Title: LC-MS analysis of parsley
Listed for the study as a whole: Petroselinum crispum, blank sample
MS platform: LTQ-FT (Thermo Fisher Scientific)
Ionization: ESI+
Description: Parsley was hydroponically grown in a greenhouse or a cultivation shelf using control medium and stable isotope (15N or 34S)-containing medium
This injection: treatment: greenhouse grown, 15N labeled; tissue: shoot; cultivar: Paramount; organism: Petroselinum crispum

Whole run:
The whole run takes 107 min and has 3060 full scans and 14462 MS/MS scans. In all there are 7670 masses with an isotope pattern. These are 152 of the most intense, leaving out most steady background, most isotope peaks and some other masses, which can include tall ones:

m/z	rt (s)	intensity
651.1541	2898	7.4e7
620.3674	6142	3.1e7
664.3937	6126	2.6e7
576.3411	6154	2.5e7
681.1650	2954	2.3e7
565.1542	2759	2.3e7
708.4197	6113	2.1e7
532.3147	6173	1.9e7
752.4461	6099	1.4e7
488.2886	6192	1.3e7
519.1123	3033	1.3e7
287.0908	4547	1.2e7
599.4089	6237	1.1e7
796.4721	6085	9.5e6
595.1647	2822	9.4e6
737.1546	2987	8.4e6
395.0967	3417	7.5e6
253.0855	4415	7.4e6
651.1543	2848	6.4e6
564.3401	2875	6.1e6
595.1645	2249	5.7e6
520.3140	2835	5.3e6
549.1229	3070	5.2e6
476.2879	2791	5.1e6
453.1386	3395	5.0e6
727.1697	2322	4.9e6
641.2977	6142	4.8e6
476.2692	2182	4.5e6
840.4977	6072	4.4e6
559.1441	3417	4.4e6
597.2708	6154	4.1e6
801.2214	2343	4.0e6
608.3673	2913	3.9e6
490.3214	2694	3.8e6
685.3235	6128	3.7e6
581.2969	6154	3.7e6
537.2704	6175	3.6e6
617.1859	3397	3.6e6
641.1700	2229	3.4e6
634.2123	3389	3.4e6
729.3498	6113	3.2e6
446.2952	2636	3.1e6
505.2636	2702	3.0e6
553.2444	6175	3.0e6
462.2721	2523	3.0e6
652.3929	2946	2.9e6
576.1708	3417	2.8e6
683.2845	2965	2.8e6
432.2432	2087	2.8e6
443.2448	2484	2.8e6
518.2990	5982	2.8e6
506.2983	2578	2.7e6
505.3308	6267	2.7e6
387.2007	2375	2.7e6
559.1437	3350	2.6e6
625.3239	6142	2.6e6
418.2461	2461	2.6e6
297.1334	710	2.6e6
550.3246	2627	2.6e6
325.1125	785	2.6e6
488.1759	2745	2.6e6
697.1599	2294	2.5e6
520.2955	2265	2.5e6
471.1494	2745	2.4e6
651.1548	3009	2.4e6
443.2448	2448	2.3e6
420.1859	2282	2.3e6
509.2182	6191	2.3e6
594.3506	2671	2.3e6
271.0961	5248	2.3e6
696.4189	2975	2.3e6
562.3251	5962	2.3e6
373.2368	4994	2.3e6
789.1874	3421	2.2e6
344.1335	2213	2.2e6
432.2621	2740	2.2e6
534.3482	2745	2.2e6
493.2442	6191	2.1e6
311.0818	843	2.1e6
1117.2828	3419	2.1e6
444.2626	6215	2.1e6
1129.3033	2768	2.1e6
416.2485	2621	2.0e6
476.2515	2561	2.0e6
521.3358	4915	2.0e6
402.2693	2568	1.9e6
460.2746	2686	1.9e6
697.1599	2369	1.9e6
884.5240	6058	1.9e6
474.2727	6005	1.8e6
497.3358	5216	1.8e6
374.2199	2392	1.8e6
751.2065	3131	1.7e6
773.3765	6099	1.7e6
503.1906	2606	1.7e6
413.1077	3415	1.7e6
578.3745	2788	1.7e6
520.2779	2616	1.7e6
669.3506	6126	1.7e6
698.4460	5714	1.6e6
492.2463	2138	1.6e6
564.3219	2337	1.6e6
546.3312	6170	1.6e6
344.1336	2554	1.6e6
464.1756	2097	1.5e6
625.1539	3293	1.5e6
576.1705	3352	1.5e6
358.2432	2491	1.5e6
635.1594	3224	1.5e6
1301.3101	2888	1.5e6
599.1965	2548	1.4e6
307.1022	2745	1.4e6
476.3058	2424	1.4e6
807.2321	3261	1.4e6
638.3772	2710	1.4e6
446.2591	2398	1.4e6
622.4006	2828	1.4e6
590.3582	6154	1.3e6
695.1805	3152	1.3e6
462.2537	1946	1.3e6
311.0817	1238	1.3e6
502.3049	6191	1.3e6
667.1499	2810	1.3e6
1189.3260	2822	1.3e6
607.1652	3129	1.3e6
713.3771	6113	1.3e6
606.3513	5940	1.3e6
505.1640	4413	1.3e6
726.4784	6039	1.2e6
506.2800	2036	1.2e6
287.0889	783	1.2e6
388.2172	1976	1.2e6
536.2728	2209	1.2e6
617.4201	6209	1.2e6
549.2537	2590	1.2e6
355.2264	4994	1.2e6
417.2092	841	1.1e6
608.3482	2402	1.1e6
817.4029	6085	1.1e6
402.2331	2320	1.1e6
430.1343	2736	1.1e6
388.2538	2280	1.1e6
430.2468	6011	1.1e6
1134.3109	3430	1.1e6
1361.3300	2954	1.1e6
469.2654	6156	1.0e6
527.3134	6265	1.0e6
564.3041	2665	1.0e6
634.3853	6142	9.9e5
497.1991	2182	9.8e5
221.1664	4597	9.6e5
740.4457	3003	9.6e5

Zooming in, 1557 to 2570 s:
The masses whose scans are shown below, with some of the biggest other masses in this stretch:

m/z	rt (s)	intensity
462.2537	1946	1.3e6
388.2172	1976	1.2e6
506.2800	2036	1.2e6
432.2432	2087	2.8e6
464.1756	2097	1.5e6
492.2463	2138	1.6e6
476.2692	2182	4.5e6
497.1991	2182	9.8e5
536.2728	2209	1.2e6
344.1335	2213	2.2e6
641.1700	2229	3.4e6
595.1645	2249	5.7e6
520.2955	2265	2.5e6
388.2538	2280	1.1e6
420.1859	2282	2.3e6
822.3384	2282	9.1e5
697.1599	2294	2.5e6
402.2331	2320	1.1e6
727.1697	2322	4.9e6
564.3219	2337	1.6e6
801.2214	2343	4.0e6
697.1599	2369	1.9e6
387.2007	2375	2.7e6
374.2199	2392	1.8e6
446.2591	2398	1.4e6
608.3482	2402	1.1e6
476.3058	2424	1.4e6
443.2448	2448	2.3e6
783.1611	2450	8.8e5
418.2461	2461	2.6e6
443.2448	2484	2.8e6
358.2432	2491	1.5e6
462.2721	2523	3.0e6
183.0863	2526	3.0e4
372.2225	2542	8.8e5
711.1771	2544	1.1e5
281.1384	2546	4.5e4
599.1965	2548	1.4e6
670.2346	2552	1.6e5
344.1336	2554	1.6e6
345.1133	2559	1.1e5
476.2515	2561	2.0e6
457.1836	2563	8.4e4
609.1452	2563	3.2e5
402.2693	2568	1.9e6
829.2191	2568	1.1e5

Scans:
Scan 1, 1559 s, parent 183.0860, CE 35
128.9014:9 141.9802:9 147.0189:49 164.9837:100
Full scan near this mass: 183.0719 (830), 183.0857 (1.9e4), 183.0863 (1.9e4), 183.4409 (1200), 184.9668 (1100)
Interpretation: Tentative composition C6H15O6+. A better scan would help confirm this. Some main peaks are unassigned, so the spectrum may be mixed. The spectrum may be mixed.

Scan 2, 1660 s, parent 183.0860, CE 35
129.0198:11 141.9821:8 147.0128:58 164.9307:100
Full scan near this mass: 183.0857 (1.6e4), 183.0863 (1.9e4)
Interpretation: Tentative composition C6H15O6+. A better scan would help confirm this. Some main peaks are unassigned, so the spectrum may be mixed.

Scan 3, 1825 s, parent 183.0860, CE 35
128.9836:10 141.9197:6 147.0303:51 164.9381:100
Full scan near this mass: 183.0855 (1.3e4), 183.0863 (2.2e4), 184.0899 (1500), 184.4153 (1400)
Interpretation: Tentative composition C6H15O6+. A better scan would help confirm this. Some main peaks are unassigned, so the spectrum may be mixed.

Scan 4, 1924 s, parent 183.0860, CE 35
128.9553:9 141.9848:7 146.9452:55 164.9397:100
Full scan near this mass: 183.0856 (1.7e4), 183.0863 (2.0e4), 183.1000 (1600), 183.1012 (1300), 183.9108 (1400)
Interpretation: Tentative composition C6H15O6+. Some main peaks are unassigned, so the spectrum may be mixed. The spectrum may be mixed.

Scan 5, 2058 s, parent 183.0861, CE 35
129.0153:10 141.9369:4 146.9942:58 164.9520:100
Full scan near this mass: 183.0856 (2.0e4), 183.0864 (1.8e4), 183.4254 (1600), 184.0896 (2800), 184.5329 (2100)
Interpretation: Tentative composition C6H15O6+. Some main peaks are unassigned, so the spectrum may be mixed. The spectrum may be mixed.

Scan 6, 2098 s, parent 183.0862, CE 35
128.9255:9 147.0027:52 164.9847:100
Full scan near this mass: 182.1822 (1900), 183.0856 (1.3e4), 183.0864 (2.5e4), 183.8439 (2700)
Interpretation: Tentative composition C6H15O6+. Some main peaks are unassigned, so the spectrum may be mixed.

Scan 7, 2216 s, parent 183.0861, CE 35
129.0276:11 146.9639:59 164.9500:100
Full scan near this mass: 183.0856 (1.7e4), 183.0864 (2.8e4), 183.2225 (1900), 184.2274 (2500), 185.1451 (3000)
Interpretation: Tentative composition C6H15O6+. A better scan would help confirm this. Some main peaks are unassigned, so the spectrum may be mixed.

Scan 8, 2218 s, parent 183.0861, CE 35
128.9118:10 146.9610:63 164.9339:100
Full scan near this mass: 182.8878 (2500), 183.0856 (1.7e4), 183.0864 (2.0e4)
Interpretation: Tentative composition C6H15O6+. Some main peaks are unassigned, so the spectrum may be mixed. The spectrum may be mixed.

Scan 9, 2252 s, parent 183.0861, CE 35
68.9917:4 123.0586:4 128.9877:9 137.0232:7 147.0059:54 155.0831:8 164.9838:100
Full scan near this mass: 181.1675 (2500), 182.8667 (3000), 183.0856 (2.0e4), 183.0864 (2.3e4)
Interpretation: Tentative composition C6H15O6+. Some main peaks are unassigned, so the spectrum may be mixed. The spectrum may be mixed.

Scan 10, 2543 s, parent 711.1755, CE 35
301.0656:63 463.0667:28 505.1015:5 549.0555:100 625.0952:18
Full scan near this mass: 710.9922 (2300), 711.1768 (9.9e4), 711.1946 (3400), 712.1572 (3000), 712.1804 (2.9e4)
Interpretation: Candidate ion formulas, none certain: C25H36N4O18P+, score 0.08.

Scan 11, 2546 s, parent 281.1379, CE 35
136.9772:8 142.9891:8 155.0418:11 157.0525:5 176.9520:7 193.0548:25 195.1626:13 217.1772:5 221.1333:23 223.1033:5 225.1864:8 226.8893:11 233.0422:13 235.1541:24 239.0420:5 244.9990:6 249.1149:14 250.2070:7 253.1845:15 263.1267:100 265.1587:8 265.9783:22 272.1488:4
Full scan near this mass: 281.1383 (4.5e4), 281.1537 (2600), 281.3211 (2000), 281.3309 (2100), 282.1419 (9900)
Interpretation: Mass differences fit H2O to 263.1267. Tentative composition C15H21O5+. Some main peaks are unassigned, so the spectrum may be mixed.

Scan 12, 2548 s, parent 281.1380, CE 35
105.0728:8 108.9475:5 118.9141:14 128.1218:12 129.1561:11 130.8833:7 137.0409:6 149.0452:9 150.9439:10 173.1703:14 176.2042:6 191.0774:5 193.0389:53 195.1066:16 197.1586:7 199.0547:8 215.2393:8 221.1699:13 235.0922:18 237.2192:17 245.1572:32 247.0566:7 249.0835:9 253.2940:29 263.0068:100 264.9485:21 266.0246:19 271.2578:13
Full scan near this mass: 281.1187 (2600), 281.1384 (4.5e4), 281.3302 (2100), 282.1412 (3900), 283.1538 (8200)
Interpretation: Tentative composition C15H21O5+. A better scan would help confirm this. Some main peaks are unassigned, so the spectrum may be mixed.

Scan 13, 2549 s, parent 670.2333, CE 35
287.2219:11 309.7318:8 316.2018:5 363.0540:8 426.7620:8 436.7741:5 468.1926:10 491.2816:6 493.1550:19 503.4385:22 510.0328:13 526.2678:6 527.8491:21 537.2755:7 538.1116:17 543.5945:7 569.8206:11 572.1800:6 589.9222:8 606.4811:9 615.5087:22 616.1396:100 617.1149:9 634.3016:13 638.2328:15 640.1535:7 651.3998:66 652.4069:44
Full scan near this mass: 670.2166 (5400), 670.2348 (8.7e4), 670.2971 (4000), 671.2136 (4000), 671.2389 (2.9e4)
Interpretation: Fragment formulas: 493.1550 C20H29O14+, 287.2219 C16H31O4+. Tentative composition C30H40NO16+. Some main peaks are unassigned, so the spectrum may be mixed.

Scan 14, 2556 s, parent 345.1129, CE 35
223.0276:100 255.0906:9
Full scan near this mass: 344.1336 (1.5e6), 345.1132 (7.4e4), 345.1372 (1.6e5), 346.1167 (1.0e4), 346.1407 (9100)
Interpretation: Not annotated. The spectrum may be mixed.

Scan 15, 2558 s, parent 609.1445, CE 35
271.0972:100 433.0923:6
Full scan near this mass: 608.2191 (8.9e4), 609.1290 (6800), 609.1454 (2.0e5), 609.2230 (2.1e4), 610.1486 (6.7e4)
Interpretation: Candidate ion formulas, none certain: C19H35N2O16P2+, score 0.12.

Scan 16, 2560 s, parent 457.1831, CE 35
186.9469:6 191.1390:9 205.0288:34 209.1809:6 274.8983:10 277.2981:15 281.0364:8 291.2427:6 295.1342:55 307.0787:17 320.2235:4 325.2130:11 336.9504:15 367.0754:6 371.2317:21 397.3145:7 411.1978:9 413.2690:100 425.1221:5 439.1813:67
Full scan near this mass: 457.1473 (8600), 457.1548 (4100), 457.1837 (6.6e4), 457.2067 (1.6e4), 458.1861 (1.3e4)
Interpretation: Tentative composition C23H30NaO8+. Some main peaks are unassigned, so the spectrum may be mixed.

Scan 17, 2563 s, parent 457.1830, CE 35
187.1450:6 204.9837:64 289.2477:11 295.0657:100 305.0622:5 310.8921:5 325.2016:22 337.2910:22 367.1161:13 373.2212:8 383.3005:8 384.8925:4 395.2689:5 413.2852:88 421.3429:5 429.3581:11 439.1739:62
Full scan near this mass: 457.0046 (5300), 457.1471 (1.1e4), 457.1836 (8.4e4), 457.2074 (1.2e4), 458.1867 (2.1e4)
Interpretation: Mass differences fit H2O to 439.1739. Assigned ions: 439.1739 C23H28NaO7+, 305.0622 C13H14NaO7+. Tentative composition C23H30NaO8+. Some main peaks are unassigned, so the spectrum may be mixed.

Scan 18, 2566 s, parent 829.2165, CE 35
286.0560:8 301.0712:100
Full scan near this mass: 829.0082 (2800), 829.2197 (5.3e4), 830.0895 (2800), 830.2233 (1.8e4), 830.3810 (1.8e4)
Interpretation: Tentative composition C39H41O20+.

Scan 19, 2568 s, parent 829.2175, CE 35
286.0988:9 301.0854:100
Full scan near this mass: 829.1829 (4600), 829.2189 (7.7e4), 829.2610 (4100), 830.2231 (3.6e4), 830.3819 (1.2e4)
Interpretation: Tentative composition C39H41O20+. A better scan would help confirm this.
Ranked candidates for C39H40O20 [M+H]+: COc1cc(-c2cc(=O)c3c(O)cc(OC4OC(CO)C(O)C(O)C4OC4OC(COC(C)=O)C(O)C(O)C4OC(=O)C=Cc4ccc(O)c(O)c4)cc3o2)ccc1O 17% | not listed 83%

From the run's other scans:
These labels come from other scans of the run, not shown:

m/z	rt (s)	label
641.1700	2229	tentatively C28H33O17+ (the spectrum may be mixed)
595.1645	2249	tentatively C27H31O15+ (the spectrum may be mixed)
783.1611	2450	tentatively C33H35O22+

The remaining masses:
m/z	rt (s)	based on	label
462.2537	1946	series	probably an ethoxylated polymer, in a series 44.026 Da apart in neutral mass
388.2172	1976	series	probably an ethoxylated polymer, in a series 44.026 Da apart in neutral mass
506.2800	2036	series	probably an ethoxylated polymer, in a series 44.026 Da apart in neutral mass
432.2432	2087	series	probably an ethoxylated polymer, in a series 44.026 Da apart in neutral mass
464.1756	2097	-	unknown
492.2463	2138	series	probably an ethoxylated polymer, in a series 44.026 Da apart in neutral mass
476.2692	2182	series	probably an ethoxylated polymer, in a series 44.026 Da apart in neutral mass
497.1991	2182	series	probably an ethoxylated polymer, in a series 44.026 Da apart in neutral mass
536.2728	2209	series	probably an ethoxylated polymer, in a series 44.026 Da apart in neutral mass
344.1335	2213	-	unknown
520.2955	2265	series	probably an ethoxylated polymer, in a series 44.026 Da apart in neutral mass
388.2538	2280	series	probably an ethoxylated polymer, in a series 44.026 Da apart in neutral mass
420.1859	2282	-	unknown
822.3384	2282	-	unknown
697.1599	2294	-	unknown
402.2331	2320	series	probably an ethoxylated polymer, in a series 44.026 Da apart in neutral mass
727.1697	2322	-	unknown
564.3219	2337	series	probably an ethoxylated polymer, in a series 44.026 Da apart in neutral mass
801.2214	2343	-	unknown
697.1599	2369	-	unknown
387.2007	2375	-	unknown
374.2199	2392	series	probably an ethoxylated polymer, in a series 44.026 Da apart in neutral mass
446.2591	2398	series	probably an ethoxylated polymer, in a series 44.026 Da apart in neutral mass
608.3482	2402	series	probably an ethoxylated polymer, in a series 44.026 Da apart in neutral mass
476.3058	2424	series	probably an ethoxylated polymer, in a series 44.026 Da apart in neutral mass
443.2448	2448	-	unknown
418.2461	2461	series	probably an ethoxylated polymer, in a series 44.026 Da apart in neutral mass
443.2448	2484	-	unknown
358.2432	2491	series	probably an ethoxylated polymer, in a series 44.026 Da apart in neutral mass
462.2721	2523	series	probably an ethoxylated polymer, in a series 44.026 Da apart in neutral mass
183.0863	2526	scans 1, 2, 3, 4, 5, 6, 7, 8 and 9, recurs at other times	tentatively C6H15O6+ (the spectrum may be mixed) (perhaps background, or a peak's tail)
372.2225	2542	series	probably an ethoxylated polymer, in a series 44.026 Da apart in neutral mass
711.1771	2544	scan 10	unknown
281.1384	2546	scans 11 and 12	tentatively C15H21O5+ (the spectrum may be mixed)
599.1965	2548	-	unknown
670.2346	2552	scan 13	tentatively C30H40NO16+ (the spectrum may be mixed)
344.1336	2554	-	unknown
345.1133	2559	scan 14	unknown
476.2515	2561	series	probably an ethoxylated polymer, in a series 44.026 Da apart in neutral mass
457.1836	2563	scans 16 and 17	tentatively C23H30NaO8+ (the spectrum may be mixed)
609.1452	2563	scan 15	unknown
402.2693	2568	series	probably an ethoxylated polymer, in a series 44.026 Da apart in neutral mass
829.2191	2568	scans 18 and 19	tentatively C39H41O20+